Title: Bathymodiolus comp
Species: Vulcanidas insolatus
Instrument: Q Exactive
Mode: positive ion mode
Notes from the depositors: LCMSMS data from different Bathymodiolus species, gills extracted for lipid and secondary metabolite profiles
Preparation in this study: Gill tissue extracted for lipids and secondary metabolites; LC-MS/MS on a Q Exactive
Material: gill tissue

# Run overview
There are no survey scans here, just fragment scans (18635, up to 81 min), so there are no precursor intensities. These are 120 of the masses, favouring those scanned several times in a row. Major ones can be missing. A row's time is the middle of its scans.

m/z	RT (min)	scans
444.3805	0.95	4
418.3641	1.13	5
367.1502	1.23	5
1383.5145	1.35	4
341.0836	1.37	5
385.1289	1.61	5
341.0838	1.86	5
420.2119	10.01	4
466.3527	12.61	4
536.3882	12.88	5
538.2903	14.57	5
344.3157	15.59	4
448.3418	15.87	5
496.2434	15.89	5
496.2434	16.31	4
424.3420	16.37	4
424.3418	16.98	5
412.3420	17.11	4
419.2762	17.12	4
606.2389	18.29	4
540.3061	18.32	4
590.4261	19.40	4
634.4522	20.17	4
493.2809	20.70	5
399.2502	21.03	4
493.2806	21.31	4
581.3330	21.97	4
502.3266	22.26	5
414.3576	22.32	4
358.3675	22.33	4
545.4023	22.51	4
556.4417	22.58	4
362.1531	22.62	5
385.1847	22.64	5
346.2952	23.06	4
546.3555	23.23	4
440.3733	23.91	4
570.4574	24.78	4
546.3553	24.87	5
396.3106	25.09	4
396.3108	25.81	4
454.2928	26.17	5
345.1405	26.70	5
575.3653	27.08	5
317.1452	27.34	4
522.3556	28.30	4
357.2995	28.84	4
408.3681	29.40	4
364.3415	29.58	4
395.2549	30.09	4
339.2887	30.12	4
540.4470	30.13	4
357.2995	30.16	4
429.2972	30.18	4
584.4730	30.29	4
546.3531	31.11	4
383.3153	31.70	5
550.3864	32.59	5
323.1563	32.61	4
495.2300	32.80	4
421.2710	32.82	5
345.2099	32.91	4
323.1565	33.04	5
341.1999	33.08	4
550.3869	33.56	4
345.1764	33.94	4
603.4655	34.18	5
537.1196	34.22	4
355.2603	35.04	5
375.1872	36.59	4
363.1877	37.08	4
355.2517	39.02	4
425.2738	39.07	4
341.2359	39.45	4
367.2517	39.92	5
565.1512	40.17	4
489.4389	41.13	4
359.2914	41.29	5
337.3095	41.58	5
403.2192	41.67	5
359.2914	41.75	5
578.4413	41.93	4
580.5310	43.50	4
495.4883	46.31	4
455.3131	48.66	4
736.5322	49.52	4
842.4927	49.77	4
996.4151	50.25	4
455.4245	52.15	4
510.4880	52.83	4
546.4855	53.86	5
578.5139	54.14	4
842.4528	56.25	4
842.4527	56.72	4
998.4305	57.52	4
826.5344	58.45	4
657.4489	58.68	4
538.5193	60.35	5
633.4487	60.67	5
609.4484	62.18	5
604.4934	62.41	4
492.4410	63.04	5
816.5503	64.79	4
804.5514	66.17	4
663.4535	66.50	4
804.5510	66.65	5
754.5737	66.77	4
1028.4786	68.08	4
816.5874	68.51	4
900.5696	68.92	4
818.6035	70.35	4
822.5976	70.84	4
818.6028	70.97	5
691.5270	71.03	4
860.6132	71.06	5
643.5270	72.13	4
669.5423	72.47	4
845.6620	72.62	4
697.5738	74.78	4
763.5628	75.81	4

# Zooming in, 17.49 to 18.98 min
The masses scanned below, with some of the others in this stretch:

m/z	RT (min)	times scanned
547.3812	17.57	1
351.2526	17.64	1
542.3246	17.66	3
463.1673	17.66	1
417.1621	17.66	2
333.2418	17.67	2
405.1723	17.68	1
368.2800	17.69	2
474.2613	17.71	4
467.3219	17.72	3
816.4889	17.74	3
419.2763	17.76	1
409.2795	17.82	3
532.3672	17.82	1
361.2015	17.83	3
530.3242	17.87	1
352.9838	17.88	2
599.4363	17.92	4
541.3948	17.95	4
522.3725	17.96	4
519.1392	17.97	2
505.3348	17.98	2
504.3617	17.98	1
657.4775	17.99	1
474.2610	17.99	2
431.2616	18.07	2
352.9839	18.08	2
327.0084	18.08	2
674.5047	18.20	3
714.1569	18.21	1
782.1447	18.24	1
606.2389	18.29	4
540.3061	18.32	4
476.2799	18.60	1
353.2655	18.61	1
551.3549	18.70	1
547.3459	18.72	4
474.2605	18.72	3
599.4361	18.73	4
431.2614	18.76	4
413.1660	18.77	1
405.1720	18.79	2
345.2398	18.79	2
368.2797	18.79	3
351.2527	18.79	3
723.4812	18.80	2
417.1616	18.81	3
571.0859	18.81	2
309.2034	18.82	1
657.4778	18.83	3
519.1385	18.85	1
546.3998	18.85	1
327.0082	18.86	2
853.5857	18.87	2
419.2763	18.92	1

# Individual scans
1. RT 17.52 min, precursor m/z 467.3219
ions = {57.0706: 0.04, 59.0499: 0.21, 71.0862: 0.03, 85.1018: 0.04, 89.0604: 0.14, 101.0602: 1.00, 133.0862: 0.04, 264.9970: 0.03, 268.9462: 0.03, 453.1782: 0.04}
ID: Likely formula C23H46O9 ([M+H]+, ion C23H47O9+). Confidence 0.97.
Ranked candidates for C23H46O9 [M+H]+: CC(=O)OC(C)COC(C)COC(C)COC(C)COC(C)COC(C)COC(C)CO (in silico): 10%; CC(=O)OCC(C)OCC(C)OCC(C)OCC(C)OCC(C)OCC(C)OCC(C)O (in silico): 4%; other: 86%
Annotated peaks: 133.0862 C6H13O3+; 101.0602 C5H9O2+; 89.0604 C4H9O2+; 85.1018 C6H13+; 59.0499 C3H7O+; 57.0706 C4H9+

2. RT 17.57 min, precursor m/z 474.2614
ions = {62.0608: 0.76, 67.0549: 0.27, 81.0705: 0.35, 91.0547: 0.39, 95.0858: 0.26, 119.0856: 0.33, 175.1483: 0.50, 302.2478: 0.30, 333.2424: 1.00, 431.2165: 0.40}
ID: Lipid: LPE 18:4 (C23H40NO7P, [M+H]+). Double-bond position and branching are not determined.
Annotated peaks: 333.2424 C21H33O3+; 175.1483 C13H19+; 119.0856 C9H11+; 95.0858 C7H11+; 91.0547 C7H7+; 81.0705 C6H9+; 67.0549 C5H7+; 62.0608 C2H8NO+

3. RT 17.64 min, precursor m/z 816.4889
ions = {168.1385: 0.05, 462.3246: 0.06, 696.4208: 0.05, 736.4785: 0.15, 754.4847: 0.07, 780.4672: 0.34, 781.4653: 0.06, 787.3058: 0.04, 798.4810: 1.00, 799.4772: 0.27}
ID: Likely formula C45H69NO12 ([M+H]+, ion C45H70NO12+). Confidence 0.92.
Ranked candidates for C45H69NO12 [M+H]+: Azaspiracid-34, C=C(CC12CC(C)CC(O1)C1OC3(CC1O2)NCC(C)CC3C)C1OC(O)(C(O)C2CC3OC4(CCC5(CC=CC(CCC(=O)O)O5)O4)C(C)CC3O2)C(C)CC1C: 41%; other: 59%
Annotated peaks: 798.4810 C45H68NO11+; 168.1385 C10H18NO+

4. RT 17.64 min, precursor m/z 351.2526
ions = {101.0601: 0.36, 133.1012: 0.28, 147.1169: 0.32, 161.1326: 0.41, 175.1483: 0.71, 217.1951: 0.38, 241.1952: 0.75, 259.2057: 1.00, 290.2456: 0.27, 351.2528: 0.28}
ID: Likely the lipid MG 18:4 (C21H34O4, [M+H]+). Confidence 0.71.
Annotated peaks: 351.2528 C21H35O4+ precursor; 259.2057 C18H27O+; 241.1952 C18H25+; 217.1951 C16H25+; 175.1483 C13H19+; 161.1326 C12H17+; 147.1169 C11H15+; 133.1012 C10H13+; 101.0601 C5H9O2+

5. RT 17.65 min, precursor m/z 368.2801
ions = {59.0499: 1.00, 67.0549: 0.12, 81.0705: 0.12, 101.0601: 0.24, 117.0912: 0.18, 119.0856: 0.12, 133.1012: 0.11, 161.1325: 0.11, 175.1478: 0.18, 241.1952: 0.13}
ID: Appears at about the same time as scan 4, and together they fit one molecule, C21H34O4, as [M+H]+ there and [M+NH4]+ here. So this ion is probably C21H38NO4+.
Annotated peaks: 241.1952 C18H25+; 175.1478 C13H19+; 161.1325 C12H17+; 133.1012 C10H13+; 119.0856 C9H11+; 117.0912 C6H13O2+; 101.0601 C5H9O2+; 81.0705 C6H9+; 67.0549 C5H7+; 59.0499 C3H7O+

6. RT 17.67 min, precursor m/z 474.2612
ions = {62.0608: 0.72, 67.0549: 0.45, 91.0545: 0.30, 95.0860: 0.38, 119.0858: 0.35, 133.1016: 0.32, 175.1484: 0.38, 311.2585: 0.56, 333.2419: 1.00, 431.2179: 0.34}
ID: Lipid: LPE 18:4 (C23H40NO7P, [M+H]+).
Annotated peaks: 311.2585 C19H35O3+; 175.1484 C13H19+; 133.1016 C10H13+; 119.0858 C9H11+; 95.0860 C7H11+; 91.0545 C7H7+; 67.0549 C5H7+; 62.0608 C2H8NO+

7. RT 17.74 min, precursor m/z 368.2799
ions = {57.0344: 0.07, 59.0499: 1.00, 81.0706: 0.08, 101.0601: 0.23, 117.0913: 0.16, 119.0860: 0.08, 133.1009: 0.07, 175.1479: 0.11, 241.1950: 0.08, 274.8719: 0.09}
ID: Elutes with scan 4, and together they fit one molecule, C21H34O4, as [M+H]+ there and [M+NH4]+ here. The ion is then C21H38NO4+.
Annotated peaks: 241.1950 C18H25+; 175.1479 C13H19+; 133.1009 C10H13+; 119.0860 C9H11+; 117.0913 C6H13O2+; 101.0601 C5H9O2+; 81.0706 C6H9+; 59.0499 C3H7O+; 57.0344 C3H5O+

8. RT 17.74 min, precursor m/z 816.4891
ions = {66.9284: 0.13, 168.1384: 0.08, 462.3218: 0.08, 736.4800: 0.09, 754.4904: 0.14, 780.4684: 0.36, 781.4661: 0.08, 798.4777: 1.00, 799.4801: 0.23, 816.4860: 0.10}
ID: Likely formula C45H69NO12 ([M+H]+, ion C45H70NO12+).

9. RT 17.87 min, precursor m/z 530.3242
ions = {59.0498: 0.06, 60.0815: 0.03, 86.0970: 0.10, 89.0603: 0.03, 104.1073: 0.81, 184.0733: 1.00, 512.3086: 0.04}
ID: LPC 19:4, C27H48NO7P, [M+H]+; lysophosphatidylcholine by its class-specific fragments.
Annotated peaks: 184.0733 C5H15NO4P+; 104.1073 C5H14NO+; 86.0970 C5H12N+; 59.0498 C3H7O+

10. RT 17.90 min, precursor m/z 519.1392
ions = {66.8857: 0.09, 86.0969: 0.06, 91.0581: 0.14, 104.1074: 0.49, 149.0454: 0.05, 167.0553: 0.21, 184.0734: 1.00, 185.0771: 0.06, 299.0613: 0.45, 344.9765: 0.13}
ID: Likely metal adduct ion. Confidence 0.97.

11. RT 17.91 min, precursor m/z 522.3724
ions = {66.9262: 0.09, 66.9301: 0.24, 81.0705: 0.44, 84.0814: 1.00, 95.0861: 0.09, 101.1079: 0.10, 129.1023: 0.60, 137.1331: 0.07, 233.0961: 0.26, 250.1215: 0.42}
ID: Likely formula C29H51N3O3S ([M+H]+, ion C29H52N3O3S+). Confidence 0.88.
Ranked candidates for C29H51N3O3S [M+H]+: CC(C)=CCCC(C)=CCCC(C)=CCCC(C)=CCSCC(NC(=O)C(N)CCCCN)C(=O)O (in silico): 22%; other: 78%
Annotated peaks: 137.1331 C10H17+; 129.1023 C6H13N2O+; 101.1079 C5H13N2+; 95.0861 C7H11+; 84.0814 C5H10N+; 81.0705 C6H9+

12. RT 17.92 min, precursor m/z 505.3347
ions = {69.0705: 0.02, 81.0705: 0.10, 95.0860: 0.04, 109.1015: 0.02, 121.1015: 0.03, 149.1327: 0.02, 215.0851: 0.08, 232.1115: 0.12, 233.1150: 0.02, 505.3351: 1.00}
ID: Ion formula C24H50NaO9+; adduct and structure open. This ion alone may not settle the call.

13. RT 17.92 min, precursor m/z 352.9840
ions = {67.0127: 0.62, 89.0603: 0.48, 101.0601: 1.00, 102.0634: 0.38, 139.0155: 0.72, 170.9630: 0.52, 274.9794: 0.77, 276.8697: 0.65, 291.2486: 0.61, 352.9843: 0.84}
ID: By mass alone: 101.0601 C5H9O2+, 89.0603 C4H9O2+. No formula scored well. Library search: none.

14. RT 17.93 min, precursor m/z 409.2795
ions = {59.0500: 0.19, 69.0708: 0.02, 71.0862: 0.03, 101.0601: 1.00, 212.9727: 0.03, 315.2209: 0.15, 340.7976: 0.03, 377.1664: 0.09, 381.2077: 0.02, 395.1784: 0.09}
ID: Likely formula C20H40O8 ([M+H]+, ion C20H41O8+). Confidence 0.73.
Ranked candidates for C20H40O8 [M+H]+: CC(=O)OCC(C)OCC(C)OCC(C)OCC(C)OCC(C)OCC(C)O (in silico): 5%; CC(=O)OC(C)COC(C)COC(C)COC(C)COC(C)COC(C)CO (in silico): 5%; other: 90%
Annotated peaks: 101.0601 C5H9O2+; 59.0500 C3H7O+

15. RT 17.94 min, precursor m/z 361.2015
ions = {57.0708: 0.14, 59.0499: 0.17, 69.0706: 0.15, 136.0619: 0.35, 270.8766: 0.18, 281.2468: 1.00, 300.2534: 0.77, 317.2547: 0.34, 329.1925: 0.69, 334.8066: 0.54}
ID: Tentative composition C16H34NaO5S+.

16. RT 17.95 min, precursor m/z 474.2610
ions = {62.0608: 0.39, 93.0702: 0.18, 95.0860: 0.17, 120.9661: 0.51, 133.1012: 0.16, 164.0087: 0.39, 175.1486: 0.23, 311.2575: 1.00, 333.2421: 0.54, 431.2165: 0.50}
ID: Likely formula C21H42NO7P ([M+Na]+, ion C21H42NNaO7P+). A better scan would help confirm this. Confidence 0.70.
Annotated peaks: 333.2421 C19H34NaO3+; 311.2575 C17H36NaO3+; 175.1486 C13H19+; 164.0087 C2H8NNaO4P+; 133.1012 C10H13+; 95.0860 C7H11+; 93.0702 C7H9+; 62.0608 C2H8NO+

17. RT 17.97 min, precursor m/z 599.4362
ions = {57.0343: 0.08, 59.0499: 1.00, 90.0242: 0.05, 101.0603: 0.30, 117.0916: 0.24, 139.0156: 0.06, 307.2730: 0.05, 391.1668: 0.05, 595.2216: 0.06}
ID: [M+H]+ of C30H62O11; a weak lead is CC(O)COC(C)COC(C)COC(C)COC(C)COCC(C)OCC(C)OCC(C)OCC(C)OCC(C)O or something close to it. Confidence 0.52. Class: Organooxygen compounds.
Annotated peaks: 117.0916 C6H13O2+; 101.0603 C5H9O2+; 59.0499 C3H7O+; 57.0343 C3H5O+

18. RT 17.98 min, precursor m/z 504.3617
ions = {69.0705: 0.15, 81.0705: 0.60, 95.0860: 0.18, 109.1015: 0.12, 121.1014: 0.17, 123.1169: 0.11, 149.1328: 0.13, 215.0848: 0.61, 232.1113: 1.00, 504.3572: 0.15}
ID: Ion formula C29H50N3O2S+; adduct and structure open. This ion alone may not settle the call. Confidence 0.91.
Annotated peaks: 232.1113 C9H18N3O2S+; 215.0848 C9H15N2O2S+; 149.1328 C11H17+; 123.1169 C9H15+; 121.1014 C9H13+; 109.1015 C8H13+; 95.0860 C7H11+; 81.0705 C6H9+; 69.0705 C5H9+

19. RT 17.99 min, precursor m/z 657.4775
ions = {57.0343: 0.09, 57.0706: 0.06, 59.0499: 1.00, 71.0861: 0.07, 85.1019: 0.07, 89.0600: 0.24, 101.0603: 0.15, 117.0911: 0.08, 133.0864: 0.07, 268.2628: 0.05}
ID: [M+H]+ of C33H68O12; best candidate, uncertain: PPG (11), CC(O)COC(C)COC(C)COC(C)COC(C)COC(C)COC(C)COC(C)COC(C)COC(C)COC(C)CO. Confidence 0.68.
Ranked candidates for C33H68O12 [M+H]+: PPG (11), CC(O)COC(C)COC(C)COC(C)COC(C)COC(C)COC(C)COC(C)COC(C)COC(C)COC(C)CO: 68%; other: 32%
Annotated peaks: 133.0864 C6H13O3+; 117.0911 C6H13O2+; 101.0603 C5H9O2+; 89.0600 C4H9O2+; 85.1019 C6H13+; 71.0861 C5H11+; 59.0499 C3H7O+; 57.0706 C4H9+; 57.0343 C3H5O+

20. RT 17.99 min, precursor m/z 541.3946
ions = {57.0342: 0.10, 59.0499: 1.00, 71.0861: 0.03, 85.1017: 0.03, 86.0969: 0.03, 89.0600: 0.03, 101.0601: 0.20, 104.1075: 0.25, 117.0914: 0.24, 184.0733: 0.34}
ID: By mass alone: 117.0914 C6H13O2+, 104.1075 C5H14NO+, 101.0601 C5H9O2+, 57.0342 C3H5O+. No formula scored well. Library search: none.

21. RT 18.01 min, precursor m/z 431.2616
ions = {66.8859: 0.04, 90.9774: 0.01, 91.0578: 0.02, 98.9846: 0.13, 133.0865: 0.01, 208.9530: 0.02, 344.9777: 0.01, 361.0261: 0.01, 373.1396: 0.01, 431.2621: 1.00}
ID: Likely formula C20H40O8 ([M+Na]+, ion C20H40NaO8+). This ion alone may not settle the call. Confidence 0.86.
Annotated peaks: 431.2621 C20H40NaO8+ precursor; 133.0865 C6H13O3+

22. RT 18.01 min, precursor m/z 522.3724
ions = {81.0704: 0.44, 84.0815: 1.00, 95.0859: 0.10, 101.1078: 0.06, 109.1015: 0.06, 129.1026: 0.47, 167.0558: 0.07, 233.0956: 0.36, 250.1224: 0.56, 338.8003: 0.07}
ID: Likely formula C29H51N3O3S ([M+H]+, ion C29H52N3O3S+). Confidence 0.89.
Ranked candidates for C29H51N3O3S [M+H]+: CC(C)=CCCC(C)=CCCC(C)=CCCC(C)=CCSCC(NC(=O)C(N)CCCCN)C(=O)O (in silico): 22%; other: 78%
Annotated peaks: 250.1224 C9H20N3O3S+; 129.1026 C6H13N2O+; 109.1015 C8H13+; 101.1078 C5H13N2+; 95.0859 C7H11+; 84.0815 C5H10N+; 81.0704 C6H9+

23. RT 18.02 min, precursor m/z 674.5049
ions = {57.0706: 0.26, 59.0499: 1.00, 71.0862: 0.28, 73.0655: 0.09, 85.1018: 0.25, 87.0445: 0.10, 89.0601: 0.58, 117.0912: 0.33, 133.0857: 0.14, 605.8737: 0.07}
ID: Likely formula C33H68O12 ([M+NH4]+, ion C33H72NO12+). Confidence 0.77.
Annotated peaks: 133.0857 C6H13O3+; 117.0912 C6H13O2+; 89.0601 C4H9O2+; 87.0445 C4H7O2+; 85.1018 C6H13+; 73.0655 C4H9O+; 71.0862 C5H11+; 59.0499 C3H7O+; 57.0706 C4H9+

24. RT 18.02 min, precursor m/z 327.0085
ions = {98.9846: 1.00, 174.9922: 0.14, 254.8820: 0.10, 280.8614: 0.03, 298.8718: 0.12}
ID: Tentative composition C9H19Cl3O4P+.

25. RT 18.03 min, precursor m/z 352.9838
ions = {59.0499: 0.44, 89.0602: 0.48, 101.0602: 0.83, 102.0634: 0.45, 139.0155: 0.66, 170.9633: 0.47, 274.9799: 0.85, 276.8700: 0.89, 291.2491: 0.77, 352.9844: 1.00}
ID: By mass alone: 101.0602 C5H9O2+, 89.0602 C4H9O2+. No formula scored well. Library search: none.

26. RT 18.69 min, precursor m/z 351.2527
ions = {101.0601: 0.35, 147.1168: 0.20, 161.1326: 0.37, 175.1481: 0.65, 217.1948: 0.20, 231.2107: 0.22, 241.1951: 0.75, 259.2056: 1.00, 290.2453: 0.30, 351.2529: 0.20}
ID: Likely the lipid MG 18:4 (C21H34O4, [M+H]+). Confidence 0.71.
Annotated peaks: 351.2529 C21H35O4+ precursor; 259.2056 C18H27O+; 241.1951 C18H25+; 231.2107 C17H27+; 175.1481 C13H19+; 161.1326 C12H17+; 147.1168 C11H15+; 101.0601 C5H9O2+

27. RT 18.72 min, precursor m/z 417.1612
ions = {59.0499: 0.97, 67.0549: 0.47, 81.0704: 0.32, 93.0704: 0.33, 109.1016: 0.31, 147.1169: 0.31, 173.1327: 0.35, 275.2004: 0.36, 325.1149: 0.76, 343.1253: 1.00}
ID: By mass alone: 173.1327 C13H17+, 147.1169 C11H15+, 109.1016 C8H13+, 93.0704 C7H9+, 81.0704 C6H9+, 67.0549 C5H7+. No formula scored well. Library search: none.

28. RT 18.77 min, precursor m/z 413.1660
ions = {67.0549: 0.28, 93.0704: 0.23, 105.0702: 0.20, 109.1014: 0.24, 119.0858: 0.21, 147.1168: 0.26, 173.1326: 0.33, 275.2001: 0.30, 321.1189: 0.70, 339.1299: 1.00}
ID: By mass alone: 173.1326 C13H17+, 119.0858 C9H11+, 109.1014 C8H13+, 105.0702 C8H9+, 93.0704 C7H9+, 67.0549 C5H7+. No formula scored well. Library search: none.

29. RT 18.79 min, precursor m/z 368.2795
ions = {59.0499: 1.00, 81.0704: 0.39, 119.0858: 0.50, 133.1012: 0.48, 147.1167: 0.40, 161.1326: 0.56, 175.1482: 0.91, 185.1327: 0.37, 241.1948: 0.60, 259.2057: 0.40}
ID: Comes out with scan 26, and the two masses fit one molecule, C21H34O4, as [M+H]+ there and [M+NH4]+ here. Tentatively the lipid MG 18:4 (C21H34O4, [M+NH4]+). Confidence 0.50.
Annotated peaks: 259.2057 C18H27O+; 185.1327 C14H17+; 175.1482 C13H19+; 161.1326 C12H17+; 147.1167 C11H15+; 133.1012 C10H13+; 119.0858 C9H11+; 81.0704 C6H9+; 59.0499 C3H7O+

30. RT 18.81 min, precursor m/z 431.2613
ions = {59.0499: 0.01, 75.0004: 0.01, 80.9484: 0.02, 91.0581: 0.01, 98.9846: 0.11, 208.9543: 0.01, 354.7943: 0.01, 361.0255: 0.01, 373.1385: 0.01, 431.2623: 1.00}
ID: Tentative composition C20H40NaO8+. This ion alone may not settle the call. Confidence 0.89.
Annotated peaks: 431.2623 C20H40NaO8+ precursor; 59.0499 C3H7O+

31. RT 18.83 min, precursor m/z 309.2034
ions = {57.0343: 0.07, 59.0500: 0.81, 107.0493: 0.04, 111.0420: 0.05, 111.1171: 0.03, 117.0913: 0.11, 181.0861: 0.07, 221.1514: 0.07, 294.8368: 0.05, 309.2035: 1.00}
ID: [M+Na]+ of C16H30O4; best candidate, uncertain: 2,2,4-Trimethyl-1,3-pentadienol diisobutyrate, CC(C)C(=O)OCC(C)(C)C(OC(=O)C(C)C)C(C)C. Confidence 0.52.
Ranked candidates for C16H30O4 [M+Na]+: 2,2,4-Trimethyl-1,3-pentadienol diisobutyrate, CC(C)C(=O)OCC(C)(C)C(OC(=O)C(C)C)C(C)C: 52%; other: 48%
Annotated peaks: 309.2035 C16H30NaO4+ precursor; 221.1514 C12H22NaO2+; 117.0913 C6H13O2+; 111.1171 C8H15+; 111.0420 C4H8NaO2+; 107.0493 C7H7O+; 59.0500 C3H7O+; 57.0343 C3H5O+

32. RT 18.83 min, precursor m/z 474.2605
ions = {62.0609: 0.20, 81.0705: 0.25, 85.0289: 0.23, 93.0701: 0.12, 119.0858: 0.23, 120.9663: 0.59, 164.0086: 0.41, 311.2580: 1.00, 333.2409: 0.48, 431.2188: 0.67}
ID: By mass alone: 119.0858 C9H11+, 93.0701 C7H9+, 85.0289 C4H5O2+, 81.0705 C6H9+. No formula scored well. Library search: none.

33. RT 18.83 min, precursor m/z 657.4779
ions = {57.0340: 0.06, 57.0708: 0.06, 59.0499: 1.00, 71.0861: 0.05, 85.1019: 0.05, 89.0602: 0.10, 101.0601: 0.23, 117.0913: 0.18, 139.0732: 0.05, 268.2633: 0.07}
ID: [M+H]+ of C33H68O12; best candidate, uncertain: PPG (11), CC(O)COC(C)COC(C)COC(C)COC(C)COC(C)COC(C)COC(C)COC(C)COC(C)COC(C)CO. Confidence 0.68.
Ranked candidates for C33H68O12 [M+H]+: PPG (11), CC(O)COC(C)COC(C)COC(C)COC(C)COC(C)COC(C)COC(C)COC(C)COC(C)COC(C)CO: 68%; other: 32%
Annotated peaks: 117.0913 C6H13O2+; 101.0601 C5H9O2+; 89.0602 C4H9O2+; 85.1019 C6H13+; 71.0861 C5H11+; 59.0499 C3H7O+; 57.0708 C4H9+; 57.0340 C3H5O+

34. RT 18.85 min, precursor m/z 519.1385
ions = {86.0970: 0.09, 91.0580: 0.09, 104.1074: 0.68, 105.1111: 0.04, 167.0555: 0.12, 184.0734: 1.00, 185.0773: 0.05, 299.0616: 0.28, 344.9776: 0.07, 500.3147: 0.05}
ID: Likely metal adduct ion. Confidence 0.97.

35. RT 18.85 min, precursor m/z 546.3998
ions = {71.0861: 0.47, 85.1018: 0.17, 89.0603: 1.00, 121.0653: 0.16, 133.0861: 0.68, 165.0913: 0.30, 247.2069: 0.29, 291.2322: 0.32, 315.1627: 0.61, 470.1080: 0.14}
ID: Likely formula C29H52O8 ([M+NH4]+, ion C29H56NO8+). Confidence 0.94.
Ranked candidates for C29H52O8 [M+NH4]+: CCCCCCCCCc1ccc(OCCOCCOCCOCCOCCOCCOCCO)cc1: 49%; CCCCCCC(C)(C)c1ccc(OCCOCCOCCOCCOCCOCCOCCO)cc1: 6%; CCC(C)CCC(CC)c1ccc(OCCOCCOCCOCCOCCOCCOCCO)cc1: 5%; CC(C)CCCCCCc1ccc(OCCOCCOCCOCCOCCOCCOCCO)cc1: 3%; other: 37%
Annotated peaks: 291.2322 C19H31O2+; 247.2069 C17H27O+; 165.0913 C10H13O2+; 121.0653 C8H9O+; 85.1018 C6H13+; 71.0861 C5H11+

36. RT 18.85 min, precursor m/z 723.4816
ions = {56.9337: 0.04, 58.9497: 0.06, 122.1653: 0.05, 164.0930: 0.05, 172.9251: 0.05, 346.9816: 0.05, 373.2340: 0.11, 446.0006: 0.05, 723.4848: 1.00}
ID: Appears at about the same time as scan 26, and the two masses fit one molecule, C21H34O4, as [M+H]+ there and [2M+Na]+ here. The ion is then C42H68NaO8+.

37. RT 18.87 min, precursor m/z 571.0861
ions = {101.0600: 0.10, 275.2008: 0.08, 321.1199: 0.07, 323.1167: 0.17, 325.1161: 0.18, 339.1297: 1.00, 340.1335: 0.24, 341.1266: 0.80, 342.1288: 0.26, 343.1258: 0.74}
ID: By mass alone: 101.0600 C5H9O2+. No formula scored well. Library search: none.

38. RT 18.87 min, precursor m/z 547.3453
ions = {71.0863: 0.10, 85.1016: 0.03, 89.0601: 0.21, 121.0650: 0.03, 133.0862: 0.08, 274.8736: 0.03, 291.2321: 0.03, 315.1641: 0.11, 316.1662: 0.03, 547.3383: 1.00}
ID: By mass alone: 133.0862 C6H13O3+, 121.0650 C8H9O+, 89.0601 C4H9O2+, 85.1016 C6H13+, 71.0863 C5H11+. No formula scored well. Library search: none.

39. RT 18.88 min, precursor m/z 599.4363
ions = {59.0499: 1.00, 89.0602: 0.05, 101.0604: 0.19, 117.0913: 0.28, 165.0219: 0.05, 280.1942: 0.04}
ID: [M+H]+ of C30H62O11; a weak lead is CC(O)COC(C)COC(C)COC(C)COC(C)COCC(C)OCC(C)OCC(C)OCC(C)OCC(C)O or something close to it. Confidence 0.52.
Annotated peaks: 117.0913 C6H13O2+; 101.0604 C5H9O2+; 89.0602 C4H9O2+; 59.0499 C3H7O+

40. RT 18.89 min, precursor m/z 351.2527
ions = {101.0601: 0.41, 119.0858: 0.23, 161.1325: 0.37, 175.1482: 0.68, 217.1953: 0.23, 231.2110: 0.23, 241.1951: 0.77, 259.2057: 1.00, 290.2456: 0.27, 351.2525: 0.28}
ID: Tentatively the lipid MG 18:4 (C21H34O4, [M+H]+). Confidence 0.50.
Annotated peaks: 351.2525 C21H35O4+ precursor; 259.2057 C18H27O+; 241.1951 C18H25+; 231.2110 C17H27+; 217.1953 C16H25+; 175.1482 C13H19+; 161.1325 C12H17+; 119.0858 C9H11+; 101.0601 C5H9O2+

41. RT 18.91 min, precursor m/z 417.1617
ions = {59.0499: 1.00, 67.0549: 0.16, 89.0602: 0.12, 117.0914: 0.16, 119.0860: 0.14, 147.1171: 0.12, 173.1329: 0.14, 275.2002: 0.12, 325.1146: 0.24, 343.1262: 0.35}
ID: By mass alone: 173.1329 C13H17+, 147.1171 C11H15+, 119.0860 C9H11+, 117.0914 C6H13O2+, 89.0602 C4H9O2+, 67.0549 C5H7+. No formula scored well. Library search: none.

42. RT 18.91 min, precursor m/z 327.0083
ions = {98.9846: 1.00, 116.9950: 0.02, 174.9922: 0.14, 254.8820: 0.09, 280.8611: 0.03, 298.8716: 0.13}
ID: Tentative composition C9H19Cl3O4P+.

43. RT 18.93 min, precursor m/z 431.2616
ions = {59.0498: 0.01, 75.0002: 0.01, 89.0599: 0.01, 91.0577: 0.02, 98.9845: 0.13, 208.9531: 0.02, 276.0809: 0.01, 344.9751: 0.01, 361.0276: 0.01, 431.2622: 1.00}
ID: Likely formula C20H40O8 ([M+Na]+, ion C20H40NaO8+). This ion alone may not settle the call. Confidence 0.87.
Annotated peaks: 431.2622 C20H40NaO8+ precursor; 89.0599 C4H9O2+; 59.0498 C3H7O+

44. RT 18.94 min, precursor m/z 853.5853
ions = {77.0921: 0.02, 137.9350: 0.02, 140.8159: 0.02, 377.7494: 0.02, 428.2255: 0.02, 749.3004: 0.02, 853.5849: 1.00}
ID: Tentative composition C42H86NaO15+. This ion alone may not settle the call.

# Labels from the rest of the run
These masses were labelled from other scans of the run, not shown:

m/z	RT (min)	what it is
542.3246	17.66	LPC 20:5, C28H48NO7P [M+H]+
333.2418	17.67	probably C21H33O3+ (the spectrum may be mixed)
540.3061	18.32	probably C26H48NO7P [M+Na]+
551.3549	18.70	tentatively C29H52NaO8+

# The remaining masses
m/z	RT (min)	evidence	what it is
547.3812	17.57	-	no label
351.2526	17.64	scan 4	likely MG 18:4, C21H34O4 [M+H]+
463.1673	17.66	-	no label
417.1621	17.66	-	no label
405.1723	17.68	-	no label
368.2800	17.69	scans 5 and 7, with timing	probably [M+NH4]+ of the molecule that gives 351.2526 (likely MG 18:4)
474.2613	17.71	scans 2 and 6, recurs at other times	LPE 18:4, C23H40NO7P [M+H]+ (perhaps background, or a peak's tail)
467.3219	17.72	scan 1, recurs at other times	probably C23H46O9 [M+H]+ (perhaps background, or a peak's tail)
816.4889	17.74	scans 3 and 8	probably C45H69NO12 [M+H]+
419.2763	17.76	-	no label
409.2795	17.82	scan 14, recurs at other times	probably C20H40O8 [M+H]+ (perhaps background, or a peak's tail)
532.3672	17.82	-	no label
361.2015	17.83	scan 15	tentatively C16H34NaO5S+
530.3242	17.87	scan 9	LPC 19:4, C27H48NO7P [M+H]+
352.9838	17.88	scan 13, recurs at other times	no label (perhaps background, or a peak's tail)
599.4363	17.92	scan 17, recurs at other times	tentatively CC(O)COC(C)COC(C)COC(C)COC(C)COCC(C)OCC(C)OCC(C)OCC(C)OCC(C)O or an isomer, C30H62O11 [M+H]+, usually a lab contaminant (perhaps background, or a peak's tail)
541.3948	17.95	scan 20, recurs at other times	no label (perhaps background, or a peak's tail)
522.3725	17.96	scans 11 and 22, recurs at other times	probably C29H51N3O3S [M+H]+ (perhaps background, or a peak's tail)
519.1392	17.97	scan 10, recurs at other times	probably a metal adduct ion (perhaps background, or a peak's tail)
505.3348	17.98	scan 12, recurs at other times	probably C24H50NaO9+ (perhaps background, or a peak's tail)
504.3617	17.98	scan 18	probably C29H50N3O2S+
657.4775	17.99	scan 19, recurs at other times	tentatively PPG (11), C33H68O12 [M+H]+, usually a lab contaminant (perhaps background, or a peak's tail)
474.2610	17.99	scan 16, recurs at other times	probably C21H42NO7P [M+Na]+ (perhaps background, or a peak's tail)
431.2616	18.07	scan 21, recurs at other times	probably C20H40O8 [M+Na]+ (perhaps background, or a peak's tail)
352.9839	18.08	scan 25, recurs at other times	no label (perhaps background, or a peak's tail)
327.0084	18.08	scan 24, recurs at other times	tentatively C9H19Cl3O4P+ (perhaps background, or a peak's tail)
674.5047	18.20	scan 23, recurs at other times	probably C33H68O12 [M+NH4]+ (perhaps background, or a peak's tail)
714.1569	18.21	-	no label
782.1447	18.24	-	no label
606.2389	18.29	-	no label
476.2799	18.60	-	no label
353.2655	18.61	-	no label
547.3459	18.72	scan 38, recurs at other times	no label (perhaps background, or a peak's tail)
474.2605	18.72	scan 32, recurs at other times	no label (perhaps background, or a peak's tail)
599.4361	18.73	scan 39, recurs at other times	tentatively CC(O)COC(C)COC(C)COC(C)COC(C)COCC(C)OCC(C)OCC(C)OCC(C)OCC(C)O or an isomer, C30H62O11 [M+H]+, usually a lab contaminant (perhaps background, or a peak's tail)
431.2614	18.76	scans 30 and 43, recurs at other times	probably C20H40O8 [M+Na]+ (perhaps background, or a peak's tail)
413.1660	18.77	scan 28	no label
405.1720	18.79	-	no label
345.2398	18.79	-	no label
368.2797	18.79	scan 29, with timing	probably [M+NH4]+ of the molecule that gives 351.2527 (likely MG 18:4)
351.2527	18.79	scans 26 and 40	likely MG 18:4, C21H34O4 [M+H]+
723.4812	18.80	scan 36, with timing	probably [2M+Na]+ of the molecule that gives 351.2527 (likely MG 18:4)
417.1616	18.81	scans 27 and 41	no label
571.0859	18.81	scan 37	no label
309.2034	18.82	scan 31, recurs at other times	tentatively 2,2,4-Trimethyl-1,3-pentadienol diisobutyrate, C16H30O4 [M+Na]+, usually a lab contaminant (perhaps background, or a peak's tail)
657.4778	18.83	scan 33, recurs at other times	tentatively PPG (11), C33H68O12 [M+H]+, usually a lab contaminant (perhaps background, or a peak's tail)
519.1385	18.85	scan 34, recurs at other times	probably a metal adduct ion (perhaps background, or a peak's tail)
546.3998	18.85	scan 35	probably C29H52O8 [M+NH4]+, in a PEG-type series, so probably a contaminant
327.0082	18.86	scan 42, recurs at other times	tentatively C9H19Cl3O4P+ (perhaps background, or a peak's tail)
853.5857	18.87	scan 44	tentatively C42H86NaO15+
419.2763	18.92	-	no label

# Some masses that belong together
- At 17.64 min, 2 masses probably come from one molecule, likely MG 18:4 (C21H34O4): 351.2526 [M+H]+ and 368.2800 [M+NH4]+.
- At 18.79 min, 3 masses probably come from one molecule, likely MG 18:4 (C21H34O4): 351.2527 [M+H]+, 368.2797 [M+NH4]+ and 723.4812 [2M+Na]+.